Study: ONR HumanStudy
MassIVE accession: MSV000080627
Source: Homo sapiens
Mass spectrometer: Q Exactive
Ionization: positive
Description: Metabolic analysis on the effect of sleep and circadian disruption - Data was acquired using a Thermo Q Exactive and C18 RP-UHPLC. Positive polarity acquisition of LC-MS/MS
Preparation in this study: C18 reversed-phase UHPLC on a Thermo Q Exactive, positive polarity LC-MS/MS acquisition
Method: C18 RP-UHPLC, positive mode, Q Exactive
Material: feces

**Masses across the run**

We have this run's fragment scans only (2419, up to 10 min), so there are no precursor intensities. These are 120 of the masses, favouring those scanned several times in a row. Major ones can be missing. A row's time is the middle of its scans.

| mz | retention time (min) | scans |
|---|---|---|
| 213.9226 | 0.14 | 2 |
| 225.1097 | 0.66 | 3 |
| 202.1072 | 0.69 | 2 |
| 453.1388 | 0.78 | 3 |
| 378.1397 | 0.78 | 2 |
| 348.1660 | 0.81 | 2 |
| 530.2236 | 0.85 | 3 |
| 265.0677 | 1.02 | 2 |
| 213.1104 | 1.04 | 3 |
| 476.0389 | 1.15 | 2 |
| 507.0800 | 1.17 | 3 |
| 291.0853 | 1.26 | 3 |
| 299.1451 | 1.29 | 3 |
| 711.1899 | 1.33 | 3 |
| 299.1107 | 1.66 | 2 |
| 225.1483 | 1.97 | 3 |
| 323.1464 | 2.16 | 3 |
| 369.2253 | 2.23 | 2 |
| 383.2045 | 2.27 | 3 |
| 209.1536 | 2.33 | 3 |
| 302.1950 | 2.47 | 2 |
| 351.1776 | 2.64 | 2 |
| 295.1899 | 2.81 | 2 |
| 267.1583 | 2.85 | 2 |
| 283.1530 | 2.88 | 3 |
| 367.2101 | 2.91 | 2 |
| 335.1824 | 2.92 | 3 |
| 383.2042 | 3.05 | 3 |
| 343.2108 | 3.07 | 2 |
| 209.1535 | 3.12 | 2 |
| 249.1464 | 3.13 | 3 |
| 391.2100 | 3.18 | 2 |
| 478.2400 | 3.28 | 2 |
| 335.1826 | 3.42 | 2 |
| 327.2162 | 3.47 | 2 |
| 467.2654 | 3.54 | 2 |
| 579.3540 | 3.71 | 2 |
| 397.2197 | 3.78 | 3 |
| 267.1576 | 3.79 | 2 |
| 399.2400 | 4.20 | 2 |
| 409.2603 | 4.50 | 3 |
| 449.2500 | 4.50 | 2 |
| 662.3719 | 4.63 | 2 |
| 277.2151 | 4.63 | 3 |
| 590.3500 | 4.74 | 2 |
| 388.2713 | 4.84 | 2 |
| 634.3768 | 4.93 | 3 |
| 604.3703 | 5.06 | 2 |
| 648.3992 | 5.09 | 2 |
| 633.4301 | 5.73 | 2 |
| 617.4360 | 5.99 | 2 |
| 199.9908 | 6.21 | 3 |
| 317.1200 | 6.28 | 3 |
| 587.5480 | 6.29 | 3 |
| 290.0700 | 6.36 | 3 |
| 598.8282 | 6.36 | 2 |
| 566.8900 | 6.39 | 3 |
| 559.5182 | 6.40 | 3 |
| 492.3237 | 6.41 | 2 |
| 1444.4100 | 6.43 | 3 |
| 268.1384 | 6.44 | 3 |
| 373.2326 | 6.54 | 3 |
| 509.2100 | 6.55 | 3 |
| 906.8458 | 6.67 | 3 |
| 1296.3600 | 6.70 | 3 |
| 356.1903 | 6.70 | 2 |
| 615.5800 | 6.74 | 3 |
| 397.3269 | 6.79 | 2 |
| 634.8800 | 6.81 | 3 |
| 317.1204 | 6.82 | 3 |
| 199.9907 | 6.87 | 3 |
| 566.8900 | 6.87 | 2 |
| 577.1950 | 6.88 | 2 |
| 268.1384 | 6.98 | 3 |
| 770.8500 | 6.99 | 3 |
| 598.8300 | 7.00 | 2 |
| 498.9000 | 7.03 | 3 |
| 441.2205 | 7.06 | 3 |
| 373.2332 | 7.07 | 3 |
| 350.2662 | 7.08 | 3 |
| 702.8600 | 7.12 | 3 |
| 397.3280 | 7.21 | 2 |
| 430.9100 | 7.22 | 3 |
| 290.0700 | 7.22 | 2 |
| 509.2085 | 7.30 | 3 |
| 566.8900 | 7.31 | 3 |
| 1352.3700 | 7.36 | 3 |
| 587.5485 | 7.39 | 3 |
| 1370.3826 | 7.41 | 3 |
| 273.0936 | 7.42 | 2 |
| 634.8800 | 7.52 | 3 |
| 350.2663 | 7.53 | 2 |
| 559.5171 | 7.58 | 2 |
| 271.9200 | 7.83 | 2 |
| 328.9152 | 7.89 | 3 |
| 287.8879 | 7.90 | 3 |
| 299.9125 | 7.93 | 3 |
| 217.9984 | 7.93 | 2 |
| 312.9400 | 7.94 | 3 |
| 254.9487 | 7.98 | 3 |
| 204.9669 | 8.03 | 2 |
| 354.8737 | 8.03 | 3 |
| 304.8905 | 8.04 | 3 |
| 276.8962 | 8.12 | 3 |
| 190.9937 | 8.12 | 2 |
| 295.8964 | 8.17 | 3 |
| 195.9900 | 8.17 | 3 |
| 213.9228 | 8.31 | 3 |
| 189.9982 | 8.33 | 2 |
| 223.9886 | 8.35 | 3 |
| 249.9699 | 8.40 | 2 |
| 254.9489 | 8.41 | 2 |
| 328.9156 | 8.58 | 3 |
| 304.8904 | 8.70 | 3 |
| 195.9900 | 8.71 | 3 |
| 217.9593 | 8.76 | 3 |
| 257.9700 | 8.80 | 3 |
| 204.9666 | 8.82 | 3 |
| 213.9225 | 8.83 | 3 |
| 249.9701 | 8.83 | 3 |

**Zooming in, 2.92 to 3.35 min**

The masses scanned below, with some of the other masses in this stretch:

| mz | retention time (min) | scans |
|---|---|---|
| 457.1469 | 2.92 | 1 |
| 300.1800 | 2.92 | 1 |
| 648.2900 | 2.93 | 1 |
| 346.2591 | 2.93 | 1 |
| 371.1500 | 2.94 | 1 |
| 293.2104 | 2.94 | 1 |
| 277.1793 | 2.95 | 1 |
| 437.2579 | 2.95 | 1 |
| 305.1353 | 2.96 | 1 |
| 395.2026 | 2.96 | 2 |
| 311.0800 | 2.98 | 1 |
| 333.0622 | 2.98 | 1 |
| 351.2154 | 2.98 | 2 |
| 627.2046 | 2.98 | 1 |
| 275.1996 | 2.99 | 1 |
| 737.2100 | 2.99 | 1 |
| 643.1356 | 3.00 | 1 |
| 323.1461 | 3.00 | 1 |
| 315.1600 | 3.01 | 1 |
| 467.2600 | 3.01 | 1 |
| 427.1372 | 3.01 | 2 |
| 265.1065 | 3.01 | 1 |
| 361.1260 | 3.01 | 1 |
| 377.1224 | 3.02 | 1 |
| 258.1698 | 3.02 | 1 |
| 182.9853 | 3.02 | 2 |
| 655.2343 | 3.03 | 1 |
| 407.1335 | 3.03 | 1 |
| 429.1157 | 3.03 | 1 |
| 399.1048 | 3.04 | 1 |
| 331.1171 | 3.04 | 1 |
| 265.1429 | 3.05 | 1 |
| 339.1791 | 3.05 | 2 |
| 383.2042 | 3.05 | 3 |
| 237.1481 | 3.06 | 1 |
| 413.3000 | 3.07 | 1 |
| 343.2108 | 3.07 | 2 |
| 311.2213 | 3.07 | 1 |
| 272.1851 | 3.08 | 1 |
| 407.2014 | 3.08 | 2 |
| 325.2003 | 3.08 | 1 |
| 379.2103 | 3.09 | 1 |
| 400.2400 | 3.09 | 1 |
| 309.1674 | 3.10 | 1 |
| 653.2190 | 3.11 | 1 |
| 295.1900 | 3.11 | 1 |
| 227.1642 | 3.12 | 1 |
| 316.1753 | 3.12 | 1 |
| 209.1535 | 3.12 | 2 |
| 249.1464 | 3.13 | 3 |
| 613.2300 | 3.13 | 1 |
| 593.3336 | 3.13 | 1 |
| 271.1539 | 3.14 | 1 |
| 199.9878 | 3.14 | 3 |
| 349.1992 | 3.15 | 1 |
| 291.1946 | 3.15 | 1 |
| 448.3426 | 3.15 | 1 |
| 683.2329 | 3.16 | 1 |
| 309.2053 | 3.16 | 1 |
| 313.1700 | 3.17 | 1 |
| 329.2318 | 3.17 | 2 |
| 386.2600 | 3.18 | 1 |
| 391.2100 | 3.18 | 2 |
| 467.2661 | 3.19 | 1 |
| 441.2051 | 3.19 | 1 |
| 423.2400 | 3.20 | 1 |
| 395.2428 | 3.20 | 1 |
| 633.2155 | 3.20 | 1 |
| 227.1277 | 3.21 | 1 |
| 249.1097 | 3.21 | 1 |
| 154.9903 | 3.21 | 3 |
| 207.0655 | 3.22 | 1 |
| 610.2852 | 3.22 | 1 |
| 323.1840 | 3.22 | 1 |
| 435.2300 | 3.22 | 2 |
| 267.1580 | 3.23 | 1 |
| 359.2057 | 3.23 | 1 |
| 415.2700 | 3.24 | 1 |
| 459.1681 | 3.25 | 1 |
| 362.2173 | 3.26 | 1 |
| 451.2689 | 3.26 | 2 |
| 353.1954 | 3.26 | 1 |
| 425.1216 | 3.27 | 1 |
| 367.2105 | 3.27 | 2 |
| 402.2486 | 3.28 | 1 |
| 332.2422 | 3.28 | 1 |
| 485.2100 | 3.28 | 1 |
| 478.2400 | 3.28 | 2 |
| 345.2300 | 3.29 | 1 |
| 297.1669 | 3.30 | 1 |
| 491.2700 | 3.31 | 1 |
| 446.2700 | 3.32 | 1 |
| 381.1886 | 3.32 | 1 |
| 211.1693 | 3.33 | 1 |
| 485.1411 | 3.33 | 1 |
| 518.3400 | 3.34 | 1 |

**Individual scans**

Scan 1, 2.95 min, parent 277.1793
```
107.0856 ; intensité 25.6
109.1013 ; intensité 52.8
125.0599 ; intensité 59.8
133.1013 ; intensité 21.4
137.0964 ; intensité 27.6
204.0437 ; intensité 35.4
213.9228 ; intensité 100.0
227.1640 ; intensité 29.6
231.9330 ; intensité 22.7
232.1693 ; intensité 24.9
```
The ion is C17H25O3+.
Peak formulas, by exact mass:
- 227.1640 C13H23O3+ (loss of C4H2)
- 137.0964 C9H13O+
- 133.1013 C10H13+
- 125.0599 C7H9O2+
- 109.1013 C8H13+
- 107.0856 C8H11+

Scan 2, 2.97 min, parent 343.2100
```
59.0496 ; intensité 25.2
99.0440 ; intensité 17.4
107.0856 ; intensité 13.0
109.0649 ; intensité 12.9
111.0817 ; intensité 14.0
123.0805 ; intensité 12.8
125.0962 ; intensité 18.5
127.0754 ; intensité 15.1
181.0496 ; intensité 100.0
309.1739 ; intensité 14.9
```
C18H31O6+; most likely C18H30O6 as [M+H]+. No structure assigned.
Peak formulas, by exact mass:
- 181.0496 C9H9O4+
- 127.0754 C7H11O2+
- 109.0649 C7H9O+
- 107.0856 C8H11+
- 99.0440 C5H7O2+
- 59.0496 C3H7O+

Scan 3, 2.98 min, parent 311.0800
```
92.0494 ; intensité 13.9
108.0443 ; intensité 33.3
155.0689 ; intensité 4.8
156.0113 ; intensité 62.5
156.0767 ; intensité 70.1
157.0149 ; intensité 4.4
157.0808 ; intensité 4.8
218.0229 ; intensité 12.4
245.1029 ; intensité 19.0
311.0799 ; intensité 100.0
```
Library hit: Sulfadimethoxine; C12H14N4O4S; [M+H]+; COc1cc(NS(=O)(=O)c2ccc(N)cc2)nc(OC)n1. The isomer Sulfadoxine (COc1ncnc(NS(=O)(=O)c2ccc(N)cc2)c1OC) fits about as well.
Peak formulas, by exact mass:
- 311.0799 precursor
- 245.1029 C12H13N4O2+ (loss of H2O2S)
- 218.0229 C6H8N3O4S+ (loss of C6H7N)
- 156.0767 C6H10N3O2+
- 156.0113 C6H6NO2S+
- 108.0443 C6H6NO+
- 92.0494 C6H6N+

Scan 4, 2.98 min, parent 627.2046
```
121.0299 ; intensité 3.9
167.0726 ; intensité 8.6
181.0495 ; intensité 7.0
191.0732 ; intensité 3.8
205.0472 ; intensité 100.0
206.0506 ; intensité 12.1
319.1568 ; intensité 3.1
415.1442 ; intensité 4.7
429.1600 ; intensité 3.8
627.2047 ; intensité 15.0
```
C30H36NaO13+; most likely C30H36O13 as [M+Na]+. No structure assigned. This ion alone may not settle the call.
Peak formulas, by exact mass:
- 627.2047 precursor
- 205.0472 C9H10NaO4+
- 181.0495 C9H9O4+

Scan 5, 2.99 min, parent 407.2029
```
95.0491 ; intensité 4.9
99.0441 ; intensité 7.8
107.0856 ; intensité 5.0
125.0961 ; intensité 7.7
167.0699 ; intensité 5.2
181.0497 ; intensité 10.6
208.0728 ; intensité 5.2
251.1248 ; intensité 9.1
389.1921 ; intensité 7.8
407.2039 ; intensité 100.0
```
C20H32NaO7+; most likely C20H32O7 as [M+Na]+. No structure assigned. This scan alone may not settle the call.
Peak formulas, by exact mass:
- 407.2039 precursor
- 389.1921 C20H30NaO6+ (loss of H2O)
- 251.1248 C12H20NaO4+
- 208.0728 C11H12O4+•
- 181.0497 C9H9O4+
- 167.0699 C9H11O3+
- 107.0856 C8H11+
- 99.0441 C5H7O2+
- 95.0491 C6H7O+

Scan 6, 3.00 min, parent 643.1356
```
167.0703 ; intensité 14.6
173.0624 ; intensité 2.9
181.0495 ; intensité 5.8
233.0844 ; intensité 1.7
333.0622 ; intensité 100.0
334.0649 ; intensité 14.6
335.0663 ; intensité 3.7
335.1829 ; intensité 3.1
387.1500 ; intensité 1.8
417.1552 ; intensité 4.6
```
Comes out with scan 3, and together they fit one molecule, C12H14N4O4S, as [M+H]+ there and [2M+Na]+ here. [2M+Na]+ of C12H14N4O4S, probably Sulfadimethoxine, COc1cc(NS(=O)(=O)c2ccc(N)cc2)nc(OC)n1. Class: Benzene and substituted derivatives. This ion alone may not settle the call.

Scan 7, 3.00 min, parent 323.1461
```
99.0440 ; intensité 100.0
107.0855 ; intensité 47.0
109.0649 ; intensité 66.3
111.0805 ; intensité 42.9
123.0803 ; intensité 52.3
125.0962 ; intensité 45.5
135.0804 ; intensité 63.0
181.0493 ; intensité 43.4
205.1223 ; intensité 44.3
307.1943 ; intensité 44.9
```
Low-mass fragments fit 107.0855 C8H11+. Ranked ion formulas (unconfirmed): C15H24NaO6+ 0.08. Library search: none.

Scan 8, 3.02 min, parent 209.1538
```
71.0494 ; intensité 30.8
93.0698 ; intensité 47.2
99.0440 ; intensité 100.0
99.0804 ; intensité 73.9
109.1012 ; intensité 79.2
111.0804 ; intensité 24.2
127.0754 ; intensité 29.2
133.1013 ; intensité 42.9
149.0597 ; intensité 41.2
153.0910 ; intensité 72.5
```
C13H21O2+; most likely C13H20O2 as [M+H]+. No structure assigned.
Peak formulas, by exact mass:
- 153.0910 C9H13O2+ (loss of C4H8)
- 133.1013 C10H13+ (loss of C3H8O2)
- 127.0754 C7H11O2+ (loss of C6H10)
- 111.0804 C7H11O+ (loss of C6H10O)
- 109.1012 C8H13+
- 99.0804 C6H11O+
- 99.0440 C5H7O2+
- 93.0698 C7H9+
- 71.0494 C4H7O+

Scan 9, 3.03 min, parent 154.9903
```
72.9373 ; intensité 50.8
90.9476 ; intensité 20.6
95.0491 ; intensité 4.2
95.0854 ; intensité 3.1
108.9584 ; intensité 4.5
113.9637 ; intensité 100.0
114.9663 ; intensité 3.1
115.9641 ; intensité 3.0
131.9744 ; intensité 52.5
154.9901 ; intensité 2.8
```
Reads as inorganic or metal-containing ion.

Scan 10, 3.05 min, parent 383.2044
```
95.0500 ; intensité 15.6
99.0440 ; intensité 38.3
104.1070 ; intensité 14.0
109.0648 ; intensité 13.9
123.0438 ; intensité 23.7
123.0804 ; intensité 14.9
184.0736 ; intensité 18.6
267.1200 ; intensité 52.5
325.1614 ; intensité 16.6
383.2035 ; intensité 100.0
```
Low-mass fragments fit 104.1070 C5H14NO+, 95.0500 C6H7O+. Often a marker: 104.1070 (choline); isomers are possible. No formula scored well. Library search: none.

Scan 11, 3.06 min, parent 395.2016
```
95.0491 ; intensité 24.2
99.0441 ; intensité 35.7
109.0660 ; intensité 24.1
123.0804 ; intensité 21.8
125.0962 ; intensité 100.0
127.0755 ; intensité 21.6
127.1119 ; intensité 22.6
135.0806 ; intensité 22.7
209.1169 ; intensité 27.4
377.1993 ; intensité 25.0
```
No formula scored well. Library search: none.

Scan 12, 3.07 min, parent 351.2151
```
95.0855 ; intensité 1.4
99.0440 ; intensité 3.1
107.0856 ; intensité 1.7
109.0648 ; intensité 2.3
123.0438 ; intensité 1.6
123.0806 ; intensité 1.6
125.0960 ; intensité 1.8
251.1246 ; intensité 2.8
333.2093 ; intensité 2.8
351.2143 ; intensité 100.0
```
The ion is C20H31O5+. This scan alone may not settle the call.
Peak formulas, by exact mass:
- 351.2143 precursor
- 123.0438 C7H7O2+
- 109.0648 C7H9O+
- 107.0856 C8H11+
- 99.0440 C5H7O2+
- 95.0855 C7H11+

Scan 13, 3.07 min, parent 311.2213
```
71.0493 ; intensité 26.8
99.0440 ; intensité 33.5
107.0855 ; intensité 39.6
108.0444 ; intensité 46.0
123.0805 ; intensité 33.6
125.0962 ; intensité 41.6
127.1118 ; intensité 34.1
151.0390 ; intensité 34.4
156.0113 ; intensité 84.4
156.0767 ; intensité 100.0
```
The ion is C18H31O4+. This scan alone may not settle the call.
Peak formulas, by exact mass:
- 151.0390 C8H7O3+
- 127.1118 C8H15O+
- 107.0855 C8H11+
- 99.0440 C5H7O2+
- 71.0493 C4H7O+

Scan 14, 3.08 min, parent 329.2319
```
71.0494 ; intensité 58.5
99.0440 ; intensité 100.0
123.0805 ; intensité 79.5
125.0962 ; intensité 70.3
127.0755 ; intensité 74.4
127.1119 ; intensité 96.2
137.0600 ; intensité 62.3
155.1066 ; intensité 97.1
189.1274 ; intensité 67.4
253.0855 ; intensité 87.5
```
C18H33O5+; most likely C18H32O5 as [M+H]+. No structure assigned.
Peak formulas, by exact mass:
- 155.1066 C9H15O2+
- 137.0600 C8H9O2+
- 127.1119 C8H15O+
- 127.0755 C7H11O2+
- 99.0440 C5H7O2+
- 71.0494 C4H7O+

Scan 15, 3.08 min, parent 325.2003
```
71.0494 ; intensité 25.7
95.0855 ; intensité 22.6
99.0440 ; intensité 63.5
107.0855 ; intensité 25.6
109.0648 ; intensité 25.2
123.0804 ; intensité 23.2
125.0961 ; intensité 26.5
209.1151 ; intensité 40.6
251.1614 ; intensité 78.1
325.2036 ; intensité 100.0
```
Low-mass fragments fit 107.0855 C8H11+, 95.0855 C7H11+. No formula scored well. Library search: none.

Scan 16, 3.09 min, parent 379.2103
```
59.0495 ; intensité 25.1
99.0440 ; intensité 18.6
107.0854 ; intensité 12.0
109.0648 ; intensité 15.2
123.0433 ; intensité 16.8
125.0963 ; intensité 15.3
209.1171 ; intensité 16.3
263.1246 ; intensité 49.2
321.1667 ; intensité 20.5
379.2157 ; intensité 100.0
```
Low-mass fragments fit 107.0854 C8H11+, 59.0495 C3H7O+. Ranked ion formulas (unconfirmed): C19H32NaO6+ 0.08. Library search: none.

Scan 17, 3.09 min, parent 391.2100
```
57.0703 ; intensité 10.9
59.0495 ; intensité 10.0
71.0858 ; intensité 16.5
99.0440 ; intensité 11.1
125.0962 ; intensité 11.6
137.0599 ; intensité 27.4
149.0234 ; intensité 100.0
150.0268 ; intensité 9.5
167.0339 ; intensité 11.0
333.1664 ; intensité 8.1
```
Low-mass fragments fit 71.0858 C5H11+, 59.0495 C3H7O+, 57.0703 C4H9+. No formula scored well. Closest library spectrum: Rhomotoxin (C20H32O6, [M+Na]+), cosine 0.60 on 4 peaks; too weak to name it.

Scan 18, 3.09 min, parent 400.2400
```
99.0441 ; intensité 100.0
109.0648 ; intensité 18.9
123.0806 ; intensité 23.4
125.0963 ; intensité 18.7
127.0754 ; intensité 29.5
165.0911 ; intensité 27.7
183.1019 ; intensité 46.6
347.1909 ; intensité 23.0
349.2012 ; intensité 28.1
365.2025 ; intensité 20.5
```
Mass differences fit H2O + NH3 to 365.2025. No formula scored well. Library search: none.

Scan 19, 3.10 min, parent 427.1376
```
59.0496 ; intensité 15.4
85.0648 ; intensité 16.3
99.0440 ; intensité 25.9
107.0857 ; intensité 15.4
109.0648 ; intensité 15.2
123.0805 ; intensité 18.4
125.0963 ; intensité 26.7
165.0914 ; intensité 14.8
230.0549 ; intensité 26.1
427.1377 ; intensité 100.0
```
C21H24NaO8+; most likely C21H24O8 as [M+Na]+. No structure assigned.
Peak formulas, by exact mass:
- 427.1377 precursor
- 230.0549 C11H11NaO4+•
- 165.0914 C10H13O2+
- 109.0648 C7H9O+
- 107.0857 C8H11+
- 99.0440 C5H7O2+
- 85.0648 C5H9O+
- 59.0496 C3H7O+

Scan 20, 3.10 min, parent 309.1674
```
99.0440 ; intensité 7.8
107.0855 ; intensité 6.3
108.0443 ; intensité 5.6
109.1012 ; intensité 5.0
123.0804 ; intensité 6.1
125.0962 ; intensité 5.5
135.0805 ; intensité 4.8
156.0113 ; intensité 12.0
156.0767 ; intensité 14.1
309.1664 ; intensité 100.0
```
Low-mass fragments fit 109.1012 C8H13+, 107.0855 C8H11+. No formula scored well. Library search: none.

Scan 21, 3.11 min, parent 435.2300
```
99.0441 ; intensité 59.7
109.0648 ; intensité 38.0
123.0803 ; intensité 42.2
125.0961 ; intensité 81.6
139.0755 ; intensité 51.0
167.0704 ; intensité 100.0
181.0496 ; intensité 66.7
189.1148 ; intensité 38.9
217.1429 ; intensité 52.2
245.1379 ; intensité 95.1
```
No formula scored well. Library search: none.

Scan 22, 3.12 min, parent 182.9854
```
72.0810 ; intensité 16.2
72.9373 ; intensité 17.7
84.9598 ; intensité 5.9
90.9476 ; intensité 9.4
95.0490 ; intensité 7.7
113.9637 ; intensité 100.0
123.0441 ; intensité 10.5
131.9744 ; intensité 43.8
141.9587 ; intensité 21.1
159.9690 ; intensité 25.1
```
Reads as inorganic or metal-containing ion.

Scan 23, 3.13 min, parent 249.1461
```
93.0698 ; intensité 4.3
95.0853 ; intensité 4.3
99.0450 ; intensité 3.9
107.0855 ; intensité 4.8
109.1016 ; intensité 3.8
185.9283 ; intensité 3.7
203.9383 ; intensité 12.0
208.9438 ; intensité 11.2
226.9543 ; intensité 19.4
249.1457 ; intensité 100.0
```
Low-mass fragments fit 109.1016 C8H13+, 107.0855 C8H11+, 99.0450 C5H7O2+, 95.0853 C7H11+, 93.0698 C7H9+. No formula scored well. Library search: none.

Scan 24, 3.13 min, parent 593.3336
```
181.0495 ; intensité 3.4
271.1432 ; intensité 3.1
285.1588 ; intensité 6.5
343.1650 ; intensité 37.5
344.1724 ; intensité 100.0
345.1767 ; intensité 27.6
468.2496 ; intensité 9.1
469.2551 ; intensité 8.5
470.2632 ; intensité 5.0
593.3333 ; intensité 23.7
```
C33H45N4O6+; most likely C33H44N4O6 as [M+H]+. No structure assigned. Class: Tetrapyrroles and derivatives.
Chance of each structure for C33H44N4O6 [M+H]+:
- CCC1=C(C)C(Cc2[nH]c(C=C3N=C(CC4NC(=O)C(C)C4CC)C(C)=C3CCC(=O)O)c(CCC(=O)O)c2C)NC1=O (in silico), p=16%
- not listed, p=84%
Peak formulas, by exact mass:
- 593.3333 precursor
- 470.2632 C26H36N3O5+
- 469.2551 C28H37O6+
- 468.2496 C26H34N3O5+
- 344.1724 C19H24N2O4+•
- 343.1650 C19H23N2O4+
- 285.1588 C17H21N2O2+

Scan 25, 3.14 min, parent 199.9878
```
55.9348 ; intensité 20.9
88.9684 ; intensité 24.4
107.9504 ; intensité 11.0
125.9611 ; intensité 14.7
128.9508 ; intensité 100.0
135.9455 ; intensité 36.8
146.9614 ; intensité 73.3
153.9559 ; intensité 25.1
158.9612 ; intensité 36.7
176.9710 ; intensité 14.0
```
Reads as inorganic or metal-containing ion.

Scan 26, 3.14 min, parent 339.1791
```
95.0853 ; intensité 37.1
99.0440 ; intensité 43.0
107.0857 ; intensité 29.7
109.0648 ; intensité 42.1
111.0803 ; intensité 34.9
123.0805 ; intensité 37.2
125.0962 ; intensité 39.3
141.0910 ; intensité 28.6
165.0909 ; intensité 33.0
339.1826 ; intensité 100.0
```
Ion formula probably C18H27O6+. This scan alone may not settle the call.
Peak formulas, by exact mass:
- 339.1826 precursor
- 165.0909 C10H13O2+
- 141.0910 C8H13O2+
- 111.0803 C7H11O+
- 109.0648 C7H9O+
- 107.0857 C8H11+
- 99.0440 C5H7O2+
- 95.0853 C7H11+

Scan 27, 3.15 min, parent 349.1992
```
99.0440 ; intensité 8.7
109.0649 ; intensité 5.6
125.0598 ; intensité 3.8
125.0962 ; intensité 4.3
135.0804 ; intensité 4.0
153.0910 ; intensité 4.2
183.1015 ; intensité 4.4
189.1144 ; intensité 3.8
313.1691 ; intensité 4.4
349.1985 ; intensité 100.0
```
The ion is C20H29O5+. This scan alone may not settle the call.
Peak formulas, by exact mass:
- 349.1985 precursor
- 183.1015 C10H15O3+
- 153.0910 C9H13O2+
- 135.0804 C9H11O+
- 125.0598 C7H9O2+
- 109.0649 C7H9O+
- 99.0440 C5H7O2+

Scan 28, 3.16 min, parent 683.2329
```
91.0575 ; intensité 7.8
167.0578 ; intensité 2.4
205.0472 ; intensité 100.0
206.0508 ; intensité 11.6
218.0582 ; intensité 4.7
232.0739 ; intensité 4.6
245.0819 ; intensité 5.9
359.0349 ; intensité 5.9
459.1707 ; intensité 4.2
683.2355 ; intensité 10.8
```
C33H40NaO14+; most likely C33H40O14 as [M+Na]+. No structure assigned. This ion alone may not settle the call.
Peak formulas, by exact mass:
- 683.2355 precursor
- 245.0819 C14H13O4+
- 205.0472 C9H10NaO4+

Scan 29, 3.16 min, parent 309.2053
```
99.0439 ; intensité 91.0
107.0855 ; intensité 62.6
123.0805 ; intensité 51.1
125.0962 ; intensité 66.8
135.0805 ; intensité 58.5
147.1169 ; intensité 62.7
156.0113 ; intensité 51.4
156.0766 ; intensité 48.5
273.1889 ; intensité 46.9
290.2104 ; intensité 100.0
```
Ion formula probably C18H29O4+. This scan alone may not settle the call.
Peak formulas, by exact mass:
- 147.1169 C11H15+
- 135.0805 C9H11O+
- 107.0855 C8H11+
- 99.0439 C5H7O2+

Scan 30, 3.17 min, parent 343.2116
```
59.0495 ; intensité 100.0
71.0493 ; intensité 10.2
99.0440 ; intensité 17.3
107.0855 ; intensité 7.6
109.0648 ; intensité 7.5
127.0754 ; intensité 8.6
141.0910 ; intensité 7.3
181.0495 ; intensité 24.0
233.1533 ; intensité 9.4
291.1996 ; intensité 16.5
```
Ion formula probably C18H31O6+.
Peak formulas, by exact mass:
- 233.1533 C15H21O2+
- 181.0495 C9H9O4+
- 141.0910 C8H13O2+
- 127.0754 C7H11O2+
- 109.0648 C7H9O+
- 107.0855 C8H11+
- 99.0440 C5H7O2+
- 71.0493 C4H7O+
- 59.0495 C3H7O+

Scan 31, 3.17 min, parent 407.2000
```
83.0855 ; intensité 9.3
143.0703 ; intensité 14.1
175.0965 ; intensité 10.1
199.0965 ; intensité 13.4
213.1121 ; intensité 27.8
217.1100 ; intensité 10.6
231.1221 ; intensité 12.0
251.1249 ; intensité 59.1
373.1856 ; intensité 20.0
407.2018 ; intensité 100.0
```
Low-mass fragments fit 83.0855 C6H11+. No formula scored well. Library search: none.

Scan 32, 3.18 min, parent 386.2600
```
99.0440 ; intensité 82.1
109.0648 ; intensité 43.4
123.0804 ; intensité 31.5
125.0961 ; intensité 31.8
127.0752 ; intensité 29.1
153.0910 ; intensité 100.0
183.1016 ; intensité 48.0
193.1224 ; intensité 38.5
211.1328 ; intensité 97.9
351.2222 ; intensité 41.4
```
Mass differences fit H2O + NH3 to 351.2222. No formula scored well. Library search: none.

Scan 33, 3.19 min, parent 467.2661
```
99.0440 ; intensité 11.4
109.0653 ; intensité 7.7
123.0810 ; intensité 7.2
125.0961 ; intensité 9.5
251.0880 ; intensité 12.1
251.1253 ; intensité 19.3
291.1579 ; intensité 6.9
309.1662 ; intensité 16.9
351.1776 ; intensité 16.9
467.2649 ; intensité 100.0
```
Low-mass fragments fit 109.0653 C7H9O+. No formula scored well. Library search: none.

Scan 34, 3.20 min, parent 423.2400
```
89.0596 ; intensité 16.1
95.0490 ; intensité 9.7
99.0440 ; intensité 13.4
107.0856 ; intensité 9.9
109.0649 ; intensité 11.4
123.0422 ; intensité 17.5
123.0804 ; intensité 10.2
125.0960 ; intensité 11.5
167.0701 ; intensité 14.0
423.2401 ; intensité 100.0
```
Low-mass fragments fit 107.0856 C8H11+, 89.0596 C4H9O2+. Often a marker: 89.0596 (polyethylene glycol unit); isomers are possible. No formula scored well. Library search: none.

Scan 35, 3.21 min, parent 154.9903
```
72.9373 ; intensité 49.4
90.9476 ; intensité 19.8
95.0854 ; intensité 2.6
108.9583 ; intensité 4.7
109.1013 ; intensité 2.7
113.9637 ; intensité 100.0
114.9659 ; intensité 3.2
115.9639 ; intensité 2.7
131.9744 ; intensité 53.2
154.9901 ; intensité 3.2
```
Reads as inorganic or metal-containing ion.

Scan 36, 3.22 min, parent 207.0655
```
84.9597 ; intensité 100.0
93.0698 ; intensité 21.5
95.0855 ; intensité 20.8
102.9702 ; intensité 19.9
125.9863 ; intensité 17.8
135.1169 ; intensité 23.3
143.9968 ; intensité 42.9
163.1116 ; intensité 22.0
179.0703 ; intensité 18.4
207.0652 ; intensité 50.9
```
Ion formula probably C11H11O4+. Some main peaks are unassigned, so the spectrum may be mixed.

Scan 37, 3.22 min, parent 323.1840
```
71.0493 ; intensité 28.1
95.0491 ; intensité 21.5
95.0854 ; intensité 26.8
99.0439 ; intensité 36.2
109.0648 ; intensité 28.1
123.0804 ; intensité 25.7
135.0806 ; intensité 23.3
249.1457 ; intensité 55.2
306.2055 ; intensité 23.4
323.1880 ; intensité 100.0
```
Low-mass fragments fit 95.0854 C7H11+. No formula scored well. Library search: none.

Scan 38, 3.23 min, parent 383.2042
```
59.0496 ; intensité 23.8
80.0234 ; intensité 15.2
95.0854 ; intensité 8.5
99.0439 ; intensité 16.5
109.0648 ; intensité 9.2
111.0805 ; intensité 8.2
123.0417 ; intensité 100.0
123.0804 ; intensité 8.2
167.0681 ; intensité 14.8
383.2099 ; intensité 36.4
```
C18H32NaO7+; most likely C18H32O7 as [M+Na]+. No structure assigned. This ion alone may not settle the call.
Peak formulas, by exact mass:
- 167.0681 C7H12NaO3+
- 123.0417 C5H8NaO2+
- 111.0805 C7H11O+
- 109.0648 C7H9O+
- 99.0439 C5H7O2+
- 95.0854 C7H11+
- 59.0496 C3H7O+

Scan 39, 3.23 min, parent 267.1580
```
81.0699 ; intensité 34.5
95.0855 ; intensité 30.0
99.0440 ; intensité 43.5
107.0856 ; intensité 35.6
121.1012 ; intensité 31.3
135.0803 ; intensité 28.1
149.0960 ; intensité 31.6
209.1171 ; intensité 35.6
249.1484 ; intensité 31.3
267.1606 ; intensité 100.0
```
Ion formula probably C15H23O4+.
Peak formulas, by exact mass:
- 267.1606 precursor
- 249.1484 C15H21O3+ (loss of H2O)
- 209.1171 C12H17O3+ (loss of C3H6O)
- 149.0960 C10H13O+
- 135.0803 C9H11O+
- 107.0856 C8H11+
- 99.0440 C5H7O2+
- 95.0855 C7H11+
- 81.0699 C6H9+

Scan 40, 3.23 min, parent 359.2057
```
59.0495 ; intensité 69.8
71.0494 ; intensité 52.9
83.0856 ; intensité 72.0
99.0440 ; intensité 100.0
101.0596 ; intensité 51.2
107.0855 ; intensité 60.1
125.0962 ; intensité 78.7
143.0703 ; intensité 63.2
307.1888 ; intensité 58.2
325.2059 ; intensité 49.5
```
C18H31O7+; most likely C18H30O7 as [M+H]+. No structure assigned.
Peak formulas, by exact mass:
- 143.0703 C7H11O3+
- 107.0855 C8H11+
- 101.0596 C5H9O2+
- 99.0440 C5H7O2+
- 83.0856 C6H11+
- 71.0494 C4H7O+
- 59.0495 C3H7O+

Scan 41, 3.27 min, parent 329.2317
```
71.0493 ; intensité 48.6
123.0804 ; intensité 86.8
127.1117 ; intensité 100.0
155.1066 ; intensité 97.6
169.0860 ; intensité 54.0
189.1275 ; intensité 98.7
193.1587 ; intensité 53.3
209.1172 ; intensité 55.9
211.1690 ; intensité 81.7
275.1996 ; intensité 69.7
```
C18H33O5+; most likely C18H32O5 as [M+H]+. No structure assigned.
Peak formulas, by exact mass:
- 275.1996 C18H27O2+ (loss of 3 H2O)
- 211.1690 C13H23O2+
- 193.1587 C13H21O+
- 169.0860 C9H13O3+
- 155.1066 C9H15O2+
- 127.1117 C8H15O+
- 71.0493 C4H7O+

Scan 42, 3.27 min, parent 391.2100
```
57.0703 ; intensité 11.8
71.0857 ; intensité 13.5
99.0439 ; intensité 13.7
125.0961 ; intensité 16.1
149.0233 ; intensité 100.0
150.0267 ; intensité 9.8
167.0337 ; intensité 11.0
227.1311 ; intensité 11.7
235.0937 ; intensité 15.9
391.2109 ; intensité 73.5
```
Ion formula probably C20H32NaO6+. This scan alone may not settle the call.
Peak formulas, by exact mass:
- 391.2109 precursor
- 235.0937 C11H16NaO4+
- 167.0337 C8H7O4+
- 149.0233 C8H5O3+
- 99.0439 C5H7O2+
- 71.0857 C5H11+
- 57.0703 C4H9+

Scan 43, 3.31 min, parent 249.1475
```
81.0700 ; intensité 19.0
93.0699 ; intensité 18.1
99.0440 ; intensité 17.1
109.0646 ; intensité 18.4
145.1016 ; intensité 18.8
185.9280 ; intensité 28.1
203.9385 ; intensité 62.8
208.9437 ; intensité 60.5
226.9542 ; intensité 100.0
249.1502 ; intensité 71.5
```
The ion is C15H21O3+. Some main peaks are unassigned, so the spectrum may be mixed.

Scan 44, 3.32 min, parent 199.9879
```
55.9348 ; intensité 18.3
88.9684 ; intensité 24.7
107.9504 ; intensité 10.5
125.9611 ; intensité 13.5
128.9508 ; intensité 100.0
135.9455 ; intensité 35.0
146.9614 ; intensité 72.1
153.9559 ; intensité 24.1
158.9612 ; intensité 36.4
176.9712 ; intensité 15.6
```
Reads as inorganic or metal-containing ion.

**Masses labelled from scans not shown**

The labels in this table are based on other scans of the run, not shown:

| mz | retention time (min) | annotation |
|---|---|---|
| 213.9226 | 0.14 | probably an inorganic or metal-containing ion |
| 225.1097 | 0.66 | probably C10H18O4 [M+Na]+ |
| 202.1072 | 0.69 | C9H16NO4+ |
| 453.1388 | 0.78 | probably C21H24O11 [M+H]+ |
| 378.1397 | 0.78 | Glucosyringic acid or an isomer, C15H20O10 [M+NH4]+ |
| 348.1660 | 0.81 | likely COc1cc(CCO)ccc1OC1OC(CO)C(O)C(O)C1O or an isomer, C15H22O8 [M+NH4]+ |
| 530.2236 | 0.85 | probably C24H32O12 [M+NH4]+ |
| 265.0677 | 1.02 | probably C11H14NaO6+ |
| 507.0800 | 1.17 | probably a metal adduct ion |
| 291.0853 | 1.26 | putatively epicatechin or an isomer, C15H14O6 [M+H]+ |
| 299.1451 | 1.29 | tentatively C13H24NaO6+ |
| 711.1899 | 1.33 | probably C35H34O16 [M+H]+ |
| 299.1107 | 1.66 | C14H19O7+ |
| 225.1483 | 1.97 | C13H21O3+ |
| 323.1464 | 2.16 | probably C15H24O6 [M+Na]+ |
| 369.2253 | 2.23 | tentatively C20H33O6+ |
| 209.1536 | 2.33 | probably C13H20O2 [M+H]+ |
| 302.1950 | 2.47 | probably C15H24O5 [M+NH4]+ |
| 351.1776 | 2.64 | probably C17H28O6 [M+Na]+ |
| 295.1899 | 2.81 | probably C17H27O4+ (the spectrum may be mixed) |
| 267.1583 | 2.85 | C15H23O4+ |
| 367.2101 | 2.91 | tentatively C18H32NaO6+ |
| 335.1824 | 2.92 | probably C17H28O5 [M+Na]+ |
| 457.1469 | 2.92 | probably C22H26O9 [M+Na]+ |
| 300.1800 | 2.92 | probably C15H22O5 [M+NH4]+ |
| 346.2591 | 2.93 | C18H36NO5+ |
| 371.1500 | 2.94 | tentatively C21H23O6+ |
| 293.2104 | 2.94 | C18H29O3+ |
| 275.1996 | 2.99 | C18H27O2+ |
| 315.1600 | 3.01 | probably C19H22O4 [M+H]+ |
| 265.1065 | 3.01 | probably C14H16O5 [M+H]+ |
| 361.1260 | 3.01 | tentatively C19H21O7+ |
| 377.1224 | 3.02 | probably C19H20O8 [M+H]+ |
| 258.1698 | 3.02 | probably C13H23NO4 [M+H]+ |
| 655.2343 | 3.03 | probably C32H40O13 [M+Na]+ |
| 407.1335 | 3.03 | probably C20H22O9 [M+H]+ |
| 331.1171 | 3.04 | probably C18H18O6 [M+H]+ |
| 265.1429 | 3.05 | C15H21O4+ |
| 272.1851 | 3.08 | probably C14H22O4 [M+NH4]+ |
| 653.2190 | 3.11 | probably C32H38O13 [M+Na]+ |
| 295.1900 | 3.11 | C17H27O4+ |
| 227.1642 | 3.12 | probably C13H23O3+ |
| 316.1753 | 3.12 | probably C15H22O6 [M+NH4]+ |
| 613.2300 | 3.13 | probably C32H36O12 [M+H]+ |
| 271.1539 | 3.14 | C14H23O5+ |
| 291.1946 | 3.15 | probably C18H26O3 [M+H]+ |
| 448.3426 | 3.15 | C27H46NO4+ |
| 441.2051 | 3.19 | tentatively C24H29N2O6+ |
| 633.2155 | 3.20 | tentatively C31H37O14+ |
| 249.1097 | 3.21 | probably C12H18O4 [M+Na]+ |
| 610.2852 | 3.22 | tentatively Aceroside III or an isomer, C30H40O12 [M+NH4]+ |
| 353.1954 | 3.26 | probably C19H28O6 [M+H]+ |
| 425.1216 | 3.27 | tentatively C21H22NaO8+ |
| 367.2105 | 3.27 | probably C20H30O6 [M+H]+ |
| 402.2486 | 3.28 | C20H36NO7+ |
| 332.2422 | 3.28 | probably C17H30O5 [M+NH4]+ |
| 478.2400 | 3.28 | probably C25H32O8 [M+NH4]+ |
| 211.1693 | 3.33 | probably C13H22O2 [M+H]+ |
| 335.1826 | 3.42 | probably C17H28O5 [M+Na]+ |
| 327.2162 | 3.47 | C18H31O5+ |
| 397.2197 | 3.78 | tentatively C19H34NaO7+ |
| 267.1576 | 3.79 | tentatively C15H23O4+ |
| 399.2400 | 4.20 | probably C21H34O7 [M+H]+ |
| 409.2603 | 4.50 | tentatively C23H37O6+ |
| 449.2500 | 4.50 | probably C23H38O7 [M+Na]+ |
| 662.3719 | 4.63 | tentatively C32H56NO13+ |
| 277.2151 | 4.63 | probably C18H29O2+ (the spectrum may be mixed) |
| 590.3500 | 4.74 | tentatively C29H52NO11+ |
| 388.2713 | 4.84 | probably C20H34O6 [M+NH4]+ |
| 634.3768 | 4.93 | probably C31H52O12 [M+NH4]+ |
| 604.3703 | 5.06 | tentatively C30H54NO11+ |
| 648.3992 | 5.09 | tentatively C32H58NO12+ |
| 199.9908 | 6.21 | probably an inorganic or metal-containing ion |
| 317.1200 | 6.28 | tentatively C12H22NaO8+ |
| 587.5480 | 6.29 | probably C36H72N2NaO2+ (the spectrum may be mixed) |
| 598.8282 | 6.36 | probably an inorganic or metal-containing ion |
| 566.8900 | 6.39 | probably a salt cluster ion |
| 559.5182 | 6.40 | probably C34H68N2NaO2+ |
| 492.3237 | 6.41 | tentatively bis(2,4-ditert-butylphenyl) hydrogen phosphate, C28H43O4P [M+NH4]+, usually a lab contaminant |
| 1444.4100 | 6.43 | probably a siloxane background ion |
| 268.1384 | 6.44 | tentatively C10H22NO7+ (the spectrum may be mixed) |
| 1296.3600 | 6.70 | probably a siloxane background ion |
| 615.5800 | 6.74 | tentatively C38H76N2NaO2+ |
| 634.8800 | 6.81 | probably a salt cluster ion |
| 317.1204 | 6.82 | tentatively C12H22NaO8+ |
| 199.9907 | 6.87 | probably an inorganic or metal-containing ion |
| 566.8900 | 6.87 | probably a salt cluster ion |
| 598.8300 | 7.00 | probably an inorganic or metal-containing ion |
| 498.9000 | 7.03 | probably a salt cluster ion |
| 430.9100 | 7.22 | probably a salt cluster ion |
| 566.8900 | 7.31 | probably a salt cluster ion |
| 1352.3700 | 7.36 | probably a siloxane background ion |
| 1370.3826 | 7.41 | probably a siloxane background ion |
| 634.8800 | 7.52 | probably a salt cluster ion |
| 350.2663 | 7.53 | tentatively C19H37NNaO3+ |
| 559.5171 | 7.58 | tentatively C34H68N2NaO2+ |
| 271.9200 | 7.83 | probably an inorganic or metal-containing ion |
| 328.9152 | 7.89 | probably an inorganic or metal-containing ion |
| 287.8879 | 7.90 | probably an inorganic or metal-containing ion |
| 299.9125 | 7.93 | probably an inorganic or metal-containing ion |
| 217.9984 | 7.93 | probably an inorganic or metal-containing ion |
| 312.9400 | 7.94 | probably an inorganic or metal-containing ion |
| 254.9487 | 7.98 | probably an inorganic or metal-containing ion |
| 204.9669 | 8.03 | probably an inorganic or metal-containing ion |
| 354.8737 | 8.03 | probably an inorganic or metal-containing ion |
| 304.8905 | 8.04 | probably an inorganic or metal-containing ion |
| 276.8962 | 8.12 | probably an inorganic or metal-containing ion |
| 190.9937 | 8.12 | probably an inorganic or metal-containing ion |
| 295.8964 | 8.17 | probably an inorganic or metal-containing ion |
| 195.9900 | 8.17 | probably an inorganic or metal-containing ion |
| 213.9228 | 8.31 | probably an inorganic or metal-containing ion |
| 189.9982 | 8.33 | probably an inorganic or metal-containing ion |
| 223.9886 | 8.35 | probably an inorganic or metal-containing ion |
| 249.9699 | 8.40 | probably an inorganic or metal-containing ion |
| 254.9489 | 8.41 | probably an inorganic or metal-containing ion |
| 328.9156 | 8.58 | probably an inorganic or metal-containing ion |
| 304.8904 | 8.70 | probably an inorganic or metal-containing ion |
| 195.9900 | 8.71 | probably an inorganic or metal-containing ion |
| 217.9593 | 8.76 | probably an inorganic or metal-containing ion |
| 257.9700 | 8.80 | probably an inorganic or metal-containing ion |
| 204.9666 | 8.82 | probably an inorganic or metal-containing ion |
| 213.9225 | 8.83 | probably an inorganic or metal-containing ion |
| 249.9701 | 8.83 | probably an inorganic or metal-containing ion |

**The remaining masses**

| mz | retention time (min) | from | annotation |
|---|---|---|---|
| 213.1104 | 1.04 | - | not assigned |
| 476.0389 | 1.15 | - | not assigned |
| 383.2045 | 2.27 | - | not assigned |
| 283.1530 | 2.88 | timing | probably [M+H]+ of the molecule that gives 300.1800 (C15H22O5) |
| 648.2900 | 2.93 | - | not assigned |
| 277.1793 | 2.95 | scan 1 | C17H25O3+ |
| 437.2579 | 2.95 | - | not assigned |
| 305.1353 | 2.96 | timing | probably [M+Na]+ of the molecule that gives 300.1800 (C15H22O5) |
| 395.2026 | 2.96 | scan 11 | not assigned |
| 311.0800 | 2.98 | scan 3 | putatively Sulfadimethoxine or an isomer, C12H14N4O4S [M+H]+, often an added standard |
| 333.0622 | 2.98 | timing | probably [M+Na]+ of the molecule that gives 311.0800 (putatively Sulfadimethoxine or an isomer), often an added standard |
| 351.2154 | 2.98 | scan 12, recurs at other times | probably C20H31O5+ (perhaps background, or a peak's tail) |
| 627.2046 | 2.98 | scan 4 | probably C30H36O13 [M+Na]+ |
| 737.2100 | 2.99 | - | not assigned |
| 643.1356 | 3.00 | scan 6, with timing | probably [2M+Na]+ of the molecule that gives 311.0800 (putatively Sulfadimethoxine or an isomer), often an added standard |
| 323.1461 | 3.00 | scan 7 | not assigned |
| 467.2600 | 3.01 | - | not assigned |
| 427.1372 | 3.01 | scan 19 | probably C21H24O8 [M+Na]+ |
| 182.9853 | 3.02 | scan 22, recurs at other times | probably an inorganic or metal-containing ion (perhaps background, or a peak's tail) |
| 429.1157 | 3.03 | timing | probably [M+Na]+ of the molecule that gives 407.1335 (C20H22O9) |
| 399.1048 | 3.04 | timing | probably [M+Na]+ of the molecule that gives 377.1224 (C19H20O8) |
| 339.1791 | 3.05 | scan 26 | tentatively C18H27O6+ |
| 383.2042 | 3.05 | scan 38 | probably C18H32O7 [M+Na]+ |
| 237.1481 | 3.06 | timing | probably [M+H-H2O]+ of the molecule that gives 272.1851 (C14H22O4) |
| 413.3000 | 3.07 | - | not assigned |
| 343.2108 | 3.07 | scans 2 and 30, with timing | probably [M+H-H2O]+ of the molecule that gives 383.2042 (C18H32O7) |
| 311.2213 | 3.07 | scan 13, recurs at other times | probably C18H31O4+ (perhaps background, or a peak's tail) |
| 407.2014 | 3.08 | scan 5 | probably C20H32O7 [M+Na]+ |
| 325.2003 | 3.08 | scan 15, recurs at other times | not assigned (perhaps background, or a peak's tail) |
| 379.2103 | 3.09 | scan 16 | not assigned |
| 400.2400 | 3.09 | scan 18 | not assigned |
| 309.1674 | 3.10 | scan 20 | not assigned |
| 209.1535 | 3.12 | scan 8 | probably C13H20O2 [M+H]+ |
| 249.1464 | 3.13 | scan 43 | probably C15H21O3+ (the spectrum may be mixed) |
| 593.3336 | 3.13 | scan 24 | probably C33H44N4O6 [M+H]+ |
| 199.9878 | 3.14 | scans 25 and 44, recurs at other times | probably an inorganic or metal-containing ion (perhaps background, or a peak's tail) |
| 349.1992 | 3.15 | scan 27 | probably C20H29O5+ |
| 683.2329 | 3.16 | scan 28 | probably C33H40O14 [M+Na]+ |
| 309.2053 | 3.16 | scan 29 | tentatively C18H29O4+ |
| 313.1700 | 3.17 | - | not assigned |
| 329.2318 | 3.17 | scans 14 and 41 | probably C18H32O5 [M+H]+ |
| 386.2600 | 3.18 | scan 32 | not assigned |
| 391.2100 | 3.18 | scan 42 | tentatively C20H32NaO6+ |
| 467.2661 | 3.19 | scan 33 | not assigned |
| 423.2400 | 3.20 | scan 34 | not assigned |
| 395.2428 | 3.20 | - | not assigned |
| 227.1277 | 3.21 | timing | probably [M+H]+ of the molecule that gives 249.1097 (C12H18O4) |
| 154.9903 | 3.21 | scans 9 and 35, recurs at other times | probably an inorganic or metal-containing ion (perhaps background, or a peak's tail) |
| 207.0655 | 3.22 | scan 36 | tentatively C11H11O4+ (the spectrum may be mixed) |
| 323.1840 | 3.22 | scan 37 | not assigned |
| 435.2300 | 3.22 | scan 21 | not assigned |
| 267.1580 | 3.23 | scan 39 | tentatively C15H23O4+ |
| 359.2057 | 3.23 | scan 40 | probably C18H30O7 [M+H]+ |
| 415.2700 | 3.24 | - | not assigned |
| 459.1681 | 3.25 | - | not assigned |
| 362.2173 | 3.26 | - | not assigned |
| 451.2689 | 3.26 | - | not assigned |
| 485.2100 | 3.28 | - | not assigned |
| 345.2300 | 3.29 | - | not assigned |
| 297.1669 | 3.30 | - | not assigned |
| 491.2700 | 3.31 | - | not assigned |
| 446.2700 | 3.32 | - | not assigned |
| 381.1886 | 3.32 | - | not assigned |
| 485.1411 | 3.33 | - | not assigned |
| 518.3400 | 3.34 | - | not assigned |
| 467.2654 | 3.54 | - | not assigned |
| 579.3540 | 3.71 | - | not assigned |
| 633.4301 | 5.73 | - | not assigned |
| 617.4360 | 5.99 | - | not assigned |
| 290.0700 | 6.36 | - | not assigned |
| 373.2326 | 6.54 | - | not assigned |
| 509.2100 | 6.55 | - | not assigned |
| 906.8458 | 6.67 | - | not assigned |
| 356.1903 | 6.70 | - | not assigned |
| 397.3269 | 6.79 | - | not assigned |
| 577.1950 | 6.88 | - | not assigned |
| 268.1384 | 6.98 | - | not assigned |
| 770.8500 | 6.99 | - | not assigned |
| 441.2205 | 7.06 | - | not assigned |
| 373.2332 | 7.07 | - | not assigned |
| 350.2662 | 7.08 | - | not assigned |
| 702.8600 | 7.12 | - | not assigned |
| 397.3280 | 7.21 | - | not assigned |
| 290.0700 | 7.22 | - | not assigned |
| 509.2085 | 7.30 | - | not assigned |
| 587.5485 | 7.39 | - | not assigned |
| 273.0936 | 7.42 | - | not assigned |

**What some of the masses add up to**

- At 2.92 min, 3 masses probably come from one molecule, C15H22O5: 300.1800 [M+NH4]+, 283.1530 [M+H]+ and 305.1353 [M+Na]+.
- At 2.98 min, 3 masses probably come from one molecule, putatively Sulfadimethoxine or an isomer (C12H14N4O4S), often an added standard: 311.0800 [M+H]+, 333.0622 [M+Na]+ and 643.1356 [2M+Na]+.
- At 3.02 min, 2 masses probably come from one molecule, C19H20O8: 377.1224 [M+H]+ and 399.1048 [M+Na]+.
- At 3.03 min, 2 masses probably come from one molecule, C20H22O9: 407.1335 [M+H]+ and 429.1157 [M+Na]+.
- At 3.05 min, 2 masses probably come from one molecule, C18H32O7: 383.2042 [M+Na]+ and 343.2108 [M+H-H2O]+.
- At 3.08 min, 2 masses probably come from one molecule, C14H22O4: 272.1851 [M+NH4]+ and 237.1481 [M+H-H2O]+.
- At 3.21 min, 2 masses probably come from one molecule, C12H18O4: 249.1097 [M+Na]+ and 227.1277 [M+H]+.